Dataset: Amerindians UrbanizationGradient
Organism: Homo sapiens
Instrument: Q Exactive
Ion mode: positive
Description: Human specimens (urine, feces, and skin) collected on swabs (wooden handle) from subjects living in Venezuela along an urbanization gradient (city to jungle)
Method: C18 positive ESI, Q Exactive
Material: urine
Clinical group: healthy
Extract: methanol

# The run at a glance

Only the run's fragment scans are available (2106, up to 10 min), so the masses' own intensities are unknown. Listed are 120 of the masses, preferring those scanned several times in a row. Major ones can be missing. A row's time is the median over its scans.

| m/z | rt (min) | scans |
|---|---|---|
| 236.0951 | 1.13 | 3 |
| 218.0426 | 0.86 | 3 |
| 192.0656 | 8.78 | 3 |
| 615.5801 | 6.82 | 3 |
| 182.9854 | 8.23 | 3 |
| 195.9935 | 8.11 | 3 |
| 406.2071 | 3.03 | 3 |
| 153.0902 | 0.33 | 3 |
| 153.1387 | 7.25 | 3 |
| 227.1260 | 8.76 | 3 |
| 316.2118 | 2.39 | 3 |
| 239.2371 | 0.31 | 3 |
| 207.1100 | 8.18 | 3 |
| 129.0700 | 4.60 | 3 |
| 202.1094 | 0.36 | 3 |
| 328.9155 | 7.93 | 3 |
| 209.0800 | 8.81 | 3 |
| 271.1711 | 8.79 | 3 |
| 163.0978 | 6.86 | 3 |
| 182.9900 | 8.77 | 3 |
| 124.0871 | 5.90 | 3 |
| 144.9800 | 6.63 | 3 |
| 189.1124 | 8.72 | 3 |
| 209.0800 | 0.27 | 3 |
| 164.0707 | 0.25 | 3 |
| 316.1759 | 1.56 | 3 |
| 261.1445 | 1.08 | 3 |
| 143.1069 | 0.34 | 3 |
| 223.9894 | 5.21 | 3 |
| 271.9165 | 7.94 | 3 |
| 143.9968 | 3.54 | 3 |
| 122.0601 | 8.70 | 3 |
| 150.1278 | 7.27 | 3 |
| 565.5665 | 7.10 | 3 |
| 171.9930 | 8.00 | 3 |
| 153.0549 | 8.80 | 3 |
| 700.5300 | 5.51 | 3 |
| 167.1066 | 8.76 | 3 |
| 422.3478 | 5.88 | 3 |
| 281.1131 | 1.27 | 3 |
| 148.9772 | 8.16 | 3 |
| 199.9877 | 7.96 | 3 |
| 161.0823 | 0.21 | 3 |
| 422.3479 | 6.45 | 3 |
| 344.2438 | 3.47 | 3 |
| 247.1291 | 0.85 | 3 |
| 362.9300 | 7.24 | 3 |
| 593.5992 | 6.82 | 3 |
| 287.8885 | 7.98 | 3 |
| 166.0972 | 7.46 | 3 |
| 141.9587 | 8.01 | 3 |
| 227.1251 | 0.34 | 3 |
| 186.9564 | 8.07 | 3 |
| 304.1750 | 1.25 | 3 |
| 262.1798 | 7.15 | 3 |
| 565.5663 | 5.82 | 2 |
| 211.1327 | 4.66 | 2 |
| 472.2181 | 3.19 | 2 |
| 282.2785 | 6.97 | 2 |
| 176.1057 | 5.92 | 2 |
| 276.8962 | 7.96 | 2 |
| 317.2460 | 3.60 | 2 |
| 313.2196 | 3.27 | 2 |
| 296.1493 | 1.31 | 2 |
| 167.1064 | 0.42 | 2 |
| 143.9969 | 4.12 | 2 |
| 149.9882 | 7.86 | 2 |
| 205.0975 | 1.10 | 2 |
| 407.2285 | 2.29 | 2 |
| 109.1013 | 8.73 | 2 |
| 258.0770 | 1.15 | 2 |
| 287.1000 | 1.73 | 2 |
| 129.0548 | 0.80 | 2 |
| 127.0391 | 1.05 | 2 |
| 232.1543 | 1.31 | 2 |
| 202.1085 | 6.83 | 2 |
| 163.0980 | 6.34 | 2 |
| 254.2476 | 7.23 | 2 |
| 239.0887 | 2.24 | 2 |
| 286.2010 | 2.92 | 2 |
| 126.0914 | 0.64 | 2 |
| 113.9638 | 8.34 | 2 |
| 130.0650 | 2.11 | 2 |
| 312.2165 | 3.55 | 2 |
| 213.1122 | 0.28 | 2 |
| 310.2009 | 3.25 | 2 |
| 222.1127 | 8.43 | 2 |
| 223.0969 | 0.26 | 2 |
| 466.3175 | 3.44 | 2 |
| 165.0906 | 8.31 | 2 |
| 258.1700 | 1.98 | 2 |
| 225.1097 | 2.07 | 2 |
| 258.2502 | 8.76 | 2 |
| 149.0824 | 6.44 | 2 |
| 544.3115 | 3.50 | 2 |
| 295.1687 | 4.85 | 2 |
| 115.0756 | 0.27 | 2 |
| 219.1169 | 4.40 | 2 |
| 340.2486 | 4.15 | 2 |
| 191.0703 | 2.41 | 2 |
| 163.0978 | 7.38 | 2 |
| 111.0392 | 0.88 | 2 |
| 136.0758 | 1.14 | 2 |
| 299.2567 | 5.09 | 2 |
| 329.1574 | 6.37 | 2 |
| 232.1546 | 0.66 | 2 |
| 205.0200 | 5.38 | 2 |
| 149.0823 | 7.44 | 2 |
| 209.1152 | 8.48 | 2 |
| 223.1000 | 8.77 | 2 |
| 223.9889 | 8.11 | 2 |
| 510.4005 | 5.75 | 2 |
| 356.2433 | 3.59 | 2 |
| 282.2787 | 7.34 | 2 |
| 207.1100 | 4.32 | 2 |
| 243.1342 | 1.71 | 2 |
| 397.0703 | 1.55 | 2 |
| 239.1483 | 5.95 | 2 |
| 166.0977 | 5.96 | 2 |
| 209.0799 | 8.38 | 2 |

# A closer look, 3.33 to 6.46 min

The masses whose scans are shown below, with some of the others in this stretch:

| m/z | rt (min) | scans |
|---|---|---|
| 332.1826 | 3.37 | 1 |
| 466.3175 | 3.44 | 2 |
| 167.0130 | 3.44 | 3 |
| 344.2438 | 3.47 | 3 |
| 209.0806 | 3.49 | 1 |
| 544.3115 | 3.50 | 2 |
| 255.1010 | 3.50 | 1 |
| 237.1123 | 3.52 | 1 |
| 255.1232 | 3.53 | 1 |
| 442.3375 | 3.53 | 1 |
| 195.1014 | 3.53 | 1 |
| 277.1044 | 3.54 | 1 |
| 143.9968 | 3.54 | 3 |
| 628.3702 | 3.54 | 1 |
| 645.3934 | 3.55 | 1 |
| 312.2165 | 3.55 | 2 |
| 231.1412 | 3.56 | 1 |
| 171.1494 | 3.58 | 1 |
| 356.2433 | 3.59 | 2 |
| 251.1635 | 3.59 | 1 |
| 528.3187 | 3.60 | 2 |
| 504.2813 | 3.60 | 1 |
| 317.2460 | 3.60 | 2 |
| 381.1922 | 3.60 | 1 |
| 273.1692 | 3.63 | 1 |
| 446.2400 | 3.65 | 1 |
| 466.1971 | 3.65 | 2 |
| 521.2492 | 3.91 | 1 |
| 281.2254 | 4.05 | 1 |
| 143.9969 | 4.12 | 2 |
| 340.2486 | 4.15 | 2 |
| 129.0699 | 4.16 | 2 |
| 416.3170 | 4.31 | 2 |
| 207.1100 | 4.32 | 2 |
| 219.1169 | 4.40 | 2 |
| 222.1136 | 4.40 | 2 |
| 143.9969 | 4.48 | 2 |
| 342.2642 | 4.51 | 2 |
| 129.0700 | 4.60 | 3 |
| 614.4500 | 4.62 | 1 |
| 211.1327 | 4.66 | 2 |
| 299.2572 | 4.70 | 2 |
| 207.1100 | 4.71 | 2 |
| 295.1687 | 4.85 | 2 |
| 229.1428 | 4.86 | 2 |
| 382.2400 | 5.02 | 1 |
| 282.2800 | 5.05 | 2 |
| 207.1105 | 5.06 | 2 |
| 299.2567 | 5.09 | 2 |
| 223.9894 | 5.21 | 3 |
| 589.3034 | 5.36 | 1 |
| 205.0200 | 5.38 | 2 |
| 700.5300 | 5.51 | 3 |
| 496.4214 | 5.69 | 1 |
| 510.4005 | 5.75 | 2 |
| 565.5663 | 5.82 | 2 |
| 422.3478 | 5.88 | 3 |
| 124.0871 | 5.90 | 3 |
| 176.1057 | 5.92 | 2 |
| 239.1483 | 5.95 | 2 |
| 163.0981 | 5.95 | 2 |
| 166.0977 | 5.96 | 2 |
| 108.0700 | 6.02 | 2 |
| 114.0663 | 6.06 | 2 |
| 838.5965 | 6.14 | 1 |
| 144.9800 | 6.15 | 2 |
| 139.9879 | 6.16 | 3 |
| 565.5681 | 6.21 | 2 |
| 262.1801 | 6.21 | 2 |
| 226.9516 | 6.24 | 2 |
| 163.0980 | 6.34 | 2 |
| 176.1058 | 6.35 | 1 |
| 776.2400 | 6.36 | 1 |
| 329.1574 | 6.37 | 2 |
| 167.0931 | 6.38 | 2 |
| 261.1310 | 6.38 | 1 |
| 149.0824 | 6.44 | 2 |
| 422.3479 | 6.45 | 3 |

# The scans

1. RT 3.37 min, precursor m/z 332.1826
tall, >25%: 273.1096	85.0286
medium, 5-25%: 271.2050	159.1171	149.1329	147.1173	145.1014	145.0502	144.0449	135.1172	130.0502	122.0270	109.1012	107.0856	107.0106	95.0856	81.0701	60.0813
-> A weak lead: CAR 10:3, C17H27NO4, [M+Na]+. Another ion of the same compound would help confirm this.
Fragment ions:
  273.1096 C14H18NaO4+ loss of C3H9N
  159.1171 C12H15+
  149.1329 C11H17+
  147.1173 C11H15+
  145.1014 C11H13+
  145.0502 C6H9O4+
  144.0449 C9H6NO+
  135.1172 C10H15+
  130.0502 C5H8NO3+
  109.1012 C8H13+
  107.0856 C8H11+
  107.0106 C4H4NaO2+
  95.0856 C7H11+
  85.0286 C4H5O2+
  81.0701 C6H9+
  60.0813 C3H10N+

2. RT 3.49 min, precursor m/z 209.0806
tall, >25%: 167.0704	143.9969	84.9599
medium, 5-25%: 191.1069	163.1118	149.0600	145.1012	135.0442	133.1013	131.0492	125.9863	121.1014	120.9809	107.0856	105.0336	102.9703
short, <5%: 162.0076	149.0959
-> The ion is C11H13O4+. Much of the strong signal is not assigned to this ion.

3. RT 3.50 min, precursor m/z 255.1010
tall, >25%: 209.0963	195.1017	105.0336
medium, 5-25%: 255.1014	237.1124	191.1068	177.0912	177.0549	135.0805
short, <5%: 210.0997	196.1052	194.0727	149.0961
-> Tentatively Ketoprofen, CC(C(=O)O)c1cccc(C(=O)c2ccccc2)c1 (C16H14O3, [M+H]+).
Fragment ions:
  255.1014 C16H15O3+ precursor
  209.0963 C15H13O+ loss of CH2O2
  177.0549 C10H9O3+ loss of C6H6
  135.0805 C9H11O+
  105.0336 C7H5O+
Chance of each structure for C16H14O3 [M+H]+:
  0.67 Ketoprofen, CC(C(=O)O)c1cccc(C(=O)c2ccccc2)c1
  0.33 not listed

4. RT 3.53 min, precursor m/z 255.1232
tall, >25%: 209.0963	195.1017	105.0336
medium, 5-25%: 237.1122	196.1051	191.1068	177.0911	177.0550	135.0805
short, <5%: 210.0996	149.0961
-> [M+H]+ of C13H18O5; a weak lead is 3,4-dimethyl-5-carboxyethyl-2-furanbutanoic acid, Cc1c(CCCC(=O)O)oc(CCC(=O)O)c1C or something close to it.
Fragment ions:
  237.1122 C13H17O4+ loss of H2O
  195.1017 C11H15O3+ loss of C2H4O2
  191.1068 C12H15O2+ loss of CH2O2 + H2O
  177.0911 C11H13O2+ loss of C2H6O3
  177.0550 C10H9O3+
  135.0805 C9H11O+
  105.0336 C7H5O+
Chance of each structure for C13H18O5 [M+H]+:
  0.33 3,4-dimethyl-5-carboxyethyl-2-furanbutanoic acid, Cc1c(CCCC(=O)O)oc(CCC(=O)O)c1C
  0.19 4-methyl-5-carboxyethyl-2-furanpentanoic acid, Cc1cc(CCCCC(=O)O)oc1CCC(=O)O
  0.48 not listed

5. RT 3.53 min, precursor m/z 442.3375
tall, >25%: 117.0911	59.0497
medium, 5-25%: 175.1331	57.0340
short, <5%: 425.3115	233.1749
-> [M+NH4]+ of C21H44O8, probably PPG (7), CC(O)COC(C)COC(C)COC(C)COC(C)COC(C)COC(C)CO. Likely class: Organooxygen compounds.
Fragment ions:
  233.1749 C12H25O4+
  175.1331 C9H19O3+
  117.0911 C6H13O2+
  59.0497 C3H7O+
  57.0340 C3H5O+
Chance of each structure for C21H44O8 [M+NH4]+:
  0.86 PPG (7), CC(O)COC(C)COC(C)COC(C)COC(C)COC(C)COC(C)CO
  0.03 CC(O)COCC(C)OCC(C)OCC(C)OCC(C)OCC(C)OCC(C)O
  0.11 not listed

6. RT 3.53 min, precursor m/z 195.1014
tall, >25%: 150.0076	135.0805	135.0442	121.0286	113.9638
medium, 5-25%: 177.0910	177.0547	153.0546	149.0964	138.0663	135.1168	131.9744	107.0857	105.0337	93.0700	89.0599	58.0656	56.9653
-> Likely formula C11H14O3 ([M+H]+, ion C11H15O3+).
Fragment ions:
  177.0910 C11H13O2+ loss of H2O
  153.0546 C8H9O3+ loss of C3H6
  149.0964 C10H13O+ loss of CH2O2
  135.0805 C9H11O+ loss of C2H4O2
  135.0442 C8H7O2+ loss of C3H8O
  121.0286 C7H5O2+ loss of C4H10O
  107.0857 C8H11+ loss of C3H4O3
  105.0337 C7H5O+ loss of C4H10O2
  93.0700 C7H9+

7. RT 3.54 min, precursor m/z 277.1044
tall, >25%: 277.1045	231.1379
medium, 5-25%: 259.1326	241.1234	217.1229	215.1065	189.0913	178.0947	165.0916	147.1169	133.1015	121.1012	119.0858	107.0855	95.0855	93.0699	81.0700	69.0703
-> Appears at about the same time as scan 4, and together they fit one molecule, C13H18O5, as [M+H]+ there and [M+Na]+ here. So this ion is probably C13H18NaO5+.
Fragment ions:
  277.1045 C13H18NaO5+ precursor
  189.0913 C12H13O2+
  165.0916 C10H13O2+
  147.1169 C11H15+
  133.1015 C10H13+
  121.1012 C9H13+
  119.0858 C9H11+
  107.0855 C8H11+
  95.0855 C7H11+
  93.0699 C7H9+
  81.0700 C6H9+
  69.0703 C5H9+

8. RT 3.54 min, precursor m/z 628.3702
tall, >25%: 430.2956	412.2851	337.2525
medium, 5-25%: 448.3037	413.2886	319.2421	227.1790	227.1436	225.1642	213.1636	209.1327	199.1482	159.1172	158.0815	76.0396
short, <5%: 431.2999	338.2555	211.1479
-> Likely formula C32H53NO11 ([M+H]+, ion C32H54NO11+). Likely class: Steroids and steroid derivatives.
Fragment ions:
  430.2956 C26H40NO4+
  337.2525 C24H33O+
  319.2421 C24H31+
  227.1790 C17H23+
  227.1436 C16H19O+
  225.1642 C17H21+
  213.1636 C16H21+
  211.1479 C16H19+
  209.1327 C16H17+
  199.1482 C15H19+
  159.1172 C12H15+
  158.0815 C7H12NO3+
  76.0396 C2H6NO2+
Chance of each structure for C32H53NO11 [M+H]+:
  0.08 CC(CCC(=O)NCC(=O)O)C1CCC2C3C(O)CC4CC(OC5OC(CO)C(O)C(O)C5O)CCC4(C)C3CC(O)C12C (in silico)
  0.03 CC(CCC(=O)NCC(=O)O)C1CCC2C3C(O)CC4CC(O)CCC4(C)C3CC(OC3OC(CO)C(O)C(O)C3O)C12C (in silico)
  0.89 not listed

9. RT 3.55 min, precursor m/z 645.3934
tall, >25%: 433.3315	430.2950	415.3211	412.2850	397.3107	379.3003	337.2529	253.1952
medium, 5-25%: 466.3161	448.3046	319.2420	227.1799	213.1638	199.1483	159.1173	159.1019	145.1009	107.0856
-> Likely formula C32H53NO11 ([M+NH4]+, ion C32H57N2O11+). Likely class: Steroids and steroid derivatives. A better scan would help confirm this.
Fragment ions:
  466.3161 C26H44NO6+
  448.3046 C26H42NO5+
  433.3315 C27H45O4+
  415.3211 C27H43O3+
  337.2529 C24H33O+
  319.2420 C24H31+
  253.1952 C19H25+
  227.1799 C17H23+
  213.1638 C16H21+
  199.1483 C15H19+
  159.1173 C12H15+
  159.1019 C8H15O3+
  145.1009 C11H13+
  107.0856 C8H11+

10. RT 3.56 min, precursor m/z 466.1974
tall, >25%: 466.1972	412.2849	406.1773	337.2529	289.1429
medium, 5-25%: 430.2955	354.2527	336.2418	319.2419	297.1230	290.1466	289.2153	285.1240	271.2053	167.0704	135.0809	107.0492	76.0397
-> Likely formula C25H27N3O6 ([M+H]+, ion C25H28N3O6+). Likely class: Tetrapyrroles and derivatives. A better scan would help confirm this.
Fragment ions:
  466.1972 C25H28N3O6+ precursor
  406.1773 C23H24N3O4+ loss of C2H4O2
  297.1230 C17H17N2O3+
  289.1429 C17H21O4+
  285.1240 C16H17N2O3+
  167.0704 C9H11O3+
  135.0809 C9H11O+
  107.0492 C7H7O+
  76.0397 C2H6NO2+
Chance of each structure for C25H27N3O6 [M+H]+:
  0.34 Uroerythrin, C=CC1=C(C)C(=O)N=C1C=c1[nH]c(=Cc2[nH]c(O)c(C)c2CCC(=O)O)c(CCC(=O)O)c1C
  0.32 C=CC1=C(C)C(=Cc2[nH]c(C=C3NC(=O)C(C)=C3CCC(=O)O)c(CCC(=O)O)c2C)NC1=O
  0.34 not listed

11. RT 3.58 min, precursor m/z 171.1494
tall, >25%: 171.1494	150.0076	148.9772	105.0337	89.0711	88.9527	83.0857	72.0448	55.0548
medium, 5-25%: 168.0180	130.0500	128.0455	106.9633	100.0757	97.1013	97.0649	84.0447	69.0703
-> Best ion formula, uncertain: C9H19N2O+.
Fragment ions:
  171.1494 C9H19N2O+ precursor
  100.0757 C5H10NO+ loss of C4H9N
  97.1013 C7H13+ loss of C2H6N2O
  97.0649 C6H9O+ loss of C3H10N2
  89.0711 C3H9N2O+ loss of C6H10
  84.0447 C4H6NO+ loss of C5H13N
  83.0857 C6H11+ loss of C3H8N2O
  72.0448 C3H6NO+ loss of C6H13N
  69.0703 C5H9+
  55.0548 C4H7+

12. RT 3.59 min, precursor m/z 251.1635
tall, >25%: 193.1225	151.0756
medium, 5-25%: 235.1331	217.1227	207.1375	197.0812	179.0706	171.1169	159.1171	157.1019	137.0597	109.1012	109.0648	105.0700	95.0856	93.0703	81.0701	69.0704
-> Best ion formula, uncertain: C15H23O3+.
Fragment ions:
  235.1331 C14H19O3+ loss of CH4
  217.1227 C14H17O2+
  207.1375 C13H19O2+ loss of C2H4O
  193.1225 C12H17O2+ loss of C3H6O
  179.0706 C10H11O3+ loss of C5H12
  171.1169 C13H15+
  159.1171 C12H15+ loss of C3H8O3
  157.1019 C12H13+
  151.0756 C9H11O2+
  137.0597 C8H9O2+
  109.1012 C8H13+
  109.0648 C7H9O+
  105.0700 C8H9+
  95.0856 C7H11+
  93.0703 C7H9+
  81.0701 C6H9+
  69.0704 C5H9+

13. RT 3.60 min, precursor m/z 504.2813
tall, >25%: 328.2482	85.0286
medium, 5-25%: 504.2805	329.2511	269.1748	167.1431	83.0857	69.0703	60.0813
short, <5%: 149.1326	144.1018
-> Best ion formula, uncertain: C24H42NO10+. A better scan would help confirm this.
Fragment ions:
  504.2805 C24H42NO10+ precursor
  328.2482 C18H34NO4+
  269.1748 C15H25O4+
  167.1431 C11H19O+
  149.1326 C11H17+
  85.0286 C4H5O2+
  83.0857 C6H11+
  69.0703 C5H9+
  60.0813 C3H10N+

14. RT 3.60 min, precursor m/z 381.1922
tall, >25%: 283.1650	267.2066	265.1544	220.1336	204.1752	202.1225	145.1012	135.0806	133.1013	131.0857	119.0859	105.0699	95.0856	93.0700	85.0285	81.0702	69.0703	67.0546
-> Likely formula C20H28O7 ([M+H]+, ion C20H29O7+). A better scan would help confirm this.
Fragment ions:
  145.1012 C11H13+
  135.0806 C9H11O+
  133.1013 C10H13+
  131.0857 C10H11+
  119.0859 C9H11+
  105.0699 C8H9+
  95.0856 C7H11+
  93.0700 C7H9+
  85.0285 C4H5O2+
  81.0702 C6H9+
  69.0703 C5H9+
  67.0546 C5H7+

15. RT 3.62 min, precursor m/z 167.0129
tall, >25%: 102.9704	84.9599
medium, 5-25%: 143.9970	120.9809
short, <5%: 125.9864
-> Likely calcium adduct ion: CaC5H7N2O2+.

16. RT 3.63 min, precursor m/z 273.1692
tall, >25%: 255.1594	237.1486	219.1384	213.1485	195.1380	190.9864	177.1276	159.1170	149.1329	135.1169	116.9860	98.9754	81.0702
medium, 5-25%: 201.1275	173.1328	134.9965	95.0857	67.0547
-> Likely formula C14H24O5 ([M+H]+, ion C14H25O5+).
Fragment ions:
  255.1594 C14H23O4+ loss of H2O
  237.1486 C14H21O3+ loss of 2 H2O
  219.1384 C14H19O2+ loss of 3 H2O
  213.1485 C12H21O3+ loss of C2H4O2
  201.1275 C14H17O+
  195.1380 C12H19O2+ loss of C2H6O3
  177.1276 C12H17O+
  173.1328 C13H17+
  159.1170 C12H15+
  149.1329 C11H17+
  135.1169 C10H15+
  95.0857 C7H11+
  81.0702 C6H9+
  67.0547 C5H7+
Chance of each structure for C14H24O5 [M+H]+:
  0.34 8-[5-(carboxymethyl)oxolan-2-yl]octanoic acid, O=C(O)CCCCCCCC1CCC(CC(=O)O)O1
  0.66 not listed

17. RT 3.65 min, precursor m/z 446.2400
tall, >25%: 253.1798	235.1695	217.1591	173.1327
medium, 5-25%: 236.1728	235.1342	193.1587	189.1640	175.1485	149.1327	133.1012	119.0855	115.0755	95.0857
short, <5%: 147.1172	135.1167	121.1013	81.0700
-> Best ion formula, uncertain: C21H36NO9+.
Fragment ions:
  253.1798 C15H25O3+
  235.1695 C15H23O2+
  235.1342 C14H19O3+
  217.1591 C15H21O+
  193.1587 C13H21O+
  189.1640 C14H21+
  175.1485 C13H19+
  173.1327 C13H17+
  149.1327 C11H17+
  147.1172 C11H15+
  135.1167 C10H15+
  133.1012 C10H13+
  121.1013 C9H13+
  119.0855 C9H11+
  115.0755 C6H11O2+
  95.0857 C7H11+
  81.0700 C6H9+

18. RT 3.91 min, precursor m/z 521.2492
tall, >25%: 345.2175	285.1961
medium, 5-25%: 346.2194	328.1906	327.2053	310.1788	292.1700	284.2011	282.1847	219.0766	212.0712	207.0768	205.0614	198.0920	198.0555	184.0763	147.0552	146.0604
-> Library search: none. Ranked ion formulas (unconfirmed): C26H37N2O9+, score 0.32. Neutral losses: C6H8O6 to 345.2175.

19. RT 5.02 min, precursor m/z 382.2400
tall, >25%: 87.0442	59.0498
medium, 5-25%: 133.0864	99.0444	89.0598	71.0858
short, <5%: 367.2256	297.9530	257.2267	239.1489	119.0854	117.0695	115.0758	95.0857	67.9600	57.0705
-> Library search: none. Ranked ion formulas (unconfirmed): C21H36NO3S+, score 0.51. Top candidate: [M+H]+ of C21H35NO3S. Assuming C21H36NO3S+: fragment formulas: 117.0695 C9H9+, 115.0758 C6H11O2+, 99.0444 C5H7O2+, 87.0442 C4H7O2+, 71.0858 C5H11+, 59.0498 C3H7O+, 57.0705 C4H9+.

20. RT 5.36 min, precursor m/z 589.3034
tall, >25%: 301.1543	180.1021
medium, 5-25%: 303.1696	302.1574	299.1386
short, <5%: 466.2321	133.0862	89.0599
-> Likely formula C33H40N4O6 ([M+H]+, ion C33H41N4O6+). Likely class: Tetrapyrroles and derivatives.
Fragment ions:
  303.1696 C17H23N2O3+
  301.1543 C17H21N2O3+
  299.1386 C17H19N2O3+
  180.1021 C10H14NO2+

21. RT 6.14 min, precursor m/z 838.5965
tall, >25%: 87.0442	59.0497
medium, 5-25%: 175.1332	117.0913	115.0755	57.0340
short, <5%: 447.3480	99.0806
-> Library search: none. No formula scored well. Low-mass fragments fit 117.0913 C6H13O2+, 115.0755 C6H11O2+, 87.0442 C4H7O2+, 59.0497 C3H7O+, 57.0340 C3H5O+.

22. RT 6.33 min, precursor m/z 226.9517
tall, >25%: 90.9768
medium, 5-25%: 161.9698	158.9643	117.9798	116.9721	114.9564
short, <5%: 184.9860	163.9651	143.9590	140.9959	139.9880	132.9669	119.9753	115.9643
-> Likely salt cluster ion.

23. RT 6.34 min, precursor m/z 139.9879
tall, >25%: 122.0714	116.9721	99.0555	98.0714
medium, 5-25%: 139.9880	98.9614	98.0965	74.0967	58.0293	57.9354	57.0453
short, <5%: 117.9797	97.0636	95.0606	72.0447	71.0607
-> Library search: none. No formula scored well.

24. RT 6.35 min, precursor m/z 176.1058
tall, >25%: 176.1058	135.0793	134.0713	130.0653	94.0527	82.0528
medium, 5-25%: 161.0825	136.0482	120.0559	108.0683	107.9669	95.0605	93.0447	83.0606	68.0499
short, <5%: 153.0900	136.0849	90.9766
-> Best ion formula, uncertain: C9H15NNaO+. Another ion of the same compound would help confirm this.

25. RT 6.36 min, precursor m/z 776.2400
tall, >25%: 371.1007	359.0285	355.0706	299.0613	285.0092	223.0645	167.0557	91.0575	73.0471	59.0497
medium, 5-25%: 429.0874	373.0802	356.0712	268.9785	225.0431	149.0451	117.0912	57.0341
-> Likely siloxane background ion.

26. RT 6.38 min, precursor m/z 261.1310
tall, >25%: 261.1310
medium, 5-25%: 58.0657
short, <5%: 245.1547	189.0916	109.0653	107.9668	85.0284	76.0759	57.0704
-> The ion is C10H22NaO6+. Another ion of the same compound would help confirm this.

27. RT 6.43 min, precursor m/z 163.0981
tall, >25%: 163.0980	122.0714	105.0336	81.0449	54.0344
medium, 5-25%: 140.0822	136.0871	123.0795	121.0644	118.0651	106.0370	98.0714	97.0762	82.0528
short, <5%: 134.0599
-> The ion is C8H11N4+.
Fragment ions:
  163.0980 C8H11N4+ precursor
  136.0871 C7H10N3+ loss of HCN
  123.0795 C6H9N3+•
  122.0714 C6H8N3+ loss of C2H3N
  98.0714 C4H8N3+ loss of C4H3N
  97.0762 C5H9N2+ loss of C3H2N2
  81.0449 C4H5N2+ loss of C4H6N2
  54.0344 C3H4N+

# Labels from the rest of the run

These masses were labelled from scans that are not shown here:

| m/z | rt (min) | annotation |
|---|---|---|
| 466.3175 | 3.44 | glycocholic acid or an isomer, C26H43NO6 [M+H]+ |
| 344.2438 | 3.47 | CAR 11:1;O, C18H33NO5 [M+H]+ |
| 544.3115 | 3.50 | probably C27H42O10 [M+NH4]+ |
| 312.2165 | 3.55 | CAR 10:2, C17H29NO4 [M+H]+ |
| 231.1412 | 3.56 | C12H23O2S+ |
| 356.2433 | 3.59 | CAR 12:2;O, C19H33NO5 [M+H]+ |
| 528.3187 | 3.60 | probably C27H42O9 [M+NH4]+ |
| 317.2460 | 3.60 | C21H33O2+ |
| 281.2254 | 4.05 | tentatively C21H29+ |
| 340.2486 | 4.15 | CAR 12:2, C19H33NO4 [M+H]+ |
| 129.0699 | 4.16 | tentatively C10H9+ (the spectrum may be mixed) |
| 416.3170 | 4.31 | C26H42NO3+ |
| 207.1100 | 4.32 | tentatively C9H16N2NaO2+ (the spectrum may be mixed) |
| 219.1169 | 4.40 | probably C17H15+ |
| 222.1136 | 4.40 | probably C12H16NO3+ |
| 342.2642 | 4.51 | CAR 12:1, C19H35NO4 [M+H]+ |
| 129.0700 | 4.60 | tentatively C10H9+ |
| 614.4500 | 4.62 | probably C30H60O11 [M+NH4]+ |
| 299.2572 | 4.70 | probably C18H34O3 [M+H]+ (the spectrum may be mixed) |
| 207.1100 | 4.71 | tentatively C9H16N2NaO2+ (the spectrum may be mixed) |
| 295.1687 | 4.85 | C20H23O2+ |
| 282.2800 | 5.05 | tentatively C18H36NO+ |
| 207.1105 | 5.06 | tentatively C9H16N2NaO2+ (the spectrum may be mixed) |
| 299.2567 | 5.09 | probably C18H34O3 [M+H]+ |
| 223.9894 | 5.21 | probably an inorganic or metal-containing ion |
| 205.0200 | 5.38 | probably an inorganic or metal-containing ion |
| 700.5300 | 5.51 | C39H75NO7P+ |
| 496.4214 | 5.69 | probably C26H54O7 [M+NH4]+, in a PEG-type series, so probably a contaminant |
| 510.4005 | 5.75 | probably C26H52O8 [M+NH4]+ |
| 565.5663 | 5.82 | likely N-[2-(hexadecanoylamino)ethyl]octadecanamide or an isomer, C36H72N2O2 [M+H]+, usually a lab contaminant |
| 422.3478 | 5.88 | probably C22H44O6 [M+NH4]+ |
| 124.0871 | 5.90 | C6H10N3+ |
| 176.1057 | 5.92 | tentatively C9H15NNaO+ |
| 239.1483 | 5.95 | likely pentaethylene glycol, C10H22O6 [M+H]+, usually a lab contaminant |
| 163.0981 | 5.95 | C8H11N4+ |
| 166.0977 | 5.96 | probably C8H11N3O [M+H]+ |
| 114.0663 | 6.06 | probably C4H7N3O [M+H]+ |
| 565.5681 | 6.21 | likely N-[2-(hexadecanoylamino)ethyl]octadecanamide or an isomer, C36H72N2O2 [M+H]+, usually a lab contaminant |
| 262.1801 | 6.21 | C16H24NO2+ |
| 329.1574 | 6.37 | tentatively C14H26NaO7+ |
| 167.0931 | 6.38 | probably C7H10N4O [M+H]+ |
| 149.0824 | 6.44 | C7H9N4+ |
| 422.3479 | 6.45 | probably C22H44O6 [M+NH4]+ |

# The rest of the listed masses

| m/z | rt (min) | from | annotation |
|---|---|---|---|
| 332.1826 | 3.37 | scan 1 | tentatively CAR 10:3, C17H27NO4 [M+Na]+ |
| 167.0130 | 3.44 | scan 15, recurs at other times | probably a calcium adduct ion (perhaps background, or a peak's tail) |
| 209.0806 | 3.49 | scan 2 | probably C11H13O4+ (the spectrum may be mixed) |
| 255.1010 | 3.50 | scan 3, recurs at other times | tentatively Ketoprofen, C16H14O3 [M+H]+ (perhaps background, or a peak's tail) |
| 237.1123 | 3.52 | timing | probably [M+H-H2O]+ of the molecule that gives 255.1232 (C13H18O5) |
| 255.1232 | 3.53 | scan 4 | tentatively 3,4-dimethyl-5-carboxyethyl-2-furanbutanoic acid or an isomer, C13H18O5 [M+H]+ |
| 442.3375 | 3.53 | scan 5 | likely PPG (7), C21H44O8 [M+NH4]+, usually a lab contaminant |
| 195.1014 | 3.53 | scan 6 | probably C11H14O3 [M+H]+ |
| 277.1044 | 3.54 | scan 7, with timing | probably [M+Na]+ of the molecule that gives 255.1232 (C13H18O5) |
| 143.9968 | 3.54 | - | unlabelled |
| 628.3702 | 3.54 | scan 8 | probably C32H53NO11 [M+H]+ |
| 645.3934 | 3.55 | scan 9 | probably C32H53NO11 [M+NH4]+ |
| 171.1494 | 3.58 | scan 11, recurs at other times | tentatively C9H19N2O+ (perhaps background, or a peak's tail) |
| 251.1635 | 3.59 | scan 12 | tentatively C15H23O3+ |
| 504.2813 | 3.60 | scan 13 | tentatively C24H42NO10+ |
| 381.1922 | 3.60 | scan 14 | probably C20H28O7 [M+H]+ |
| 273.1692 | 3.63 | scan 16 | probably C14H24O5 [M+H]+ |
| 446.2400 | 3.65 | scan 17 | tentatively C21H36NO9+ |
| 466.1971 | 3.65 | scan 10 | probably C25H27N3O6 [M+H]+ |
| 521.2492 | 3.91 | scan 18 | unlabelled |
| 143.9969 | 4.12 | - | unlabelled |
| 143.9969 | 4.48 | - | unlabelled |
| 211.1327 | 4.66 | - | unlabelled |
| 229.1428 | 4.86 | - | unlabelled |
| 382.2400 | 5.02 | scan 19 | unlabelled |
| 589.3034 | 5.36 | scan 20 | probably C33H40N4O6 [M+H]+ |
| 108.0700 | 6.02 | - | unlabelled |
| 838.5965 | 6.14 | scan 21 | unlabelled |
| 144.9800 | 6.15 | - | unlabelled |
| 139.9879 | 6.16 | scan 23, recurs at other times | unlabelled (perhaps background, or a peak's tail) |
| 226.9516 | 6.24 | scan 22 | probably a salt cluster ion |
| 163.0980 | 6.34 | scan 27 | C8H11N4+ |
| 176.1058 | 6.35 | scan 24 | tentatively C9H15NNaO+ |
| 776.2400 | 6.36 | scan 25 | probably a siloxane background ion |
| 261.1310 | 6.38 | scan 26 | probably C10H22NaO6+ |

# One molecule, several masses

- At 3.53 min, 3 masses probably come from one molecule, tentatively 3,4-dimethyl-5-carboxyethyl-2-furanbutanoic acid or an isomer (C13H18O5): 255.1232 [M+H]+, 277.1044 [M+Na]+ and 237.1123 [M+H-H2O]+.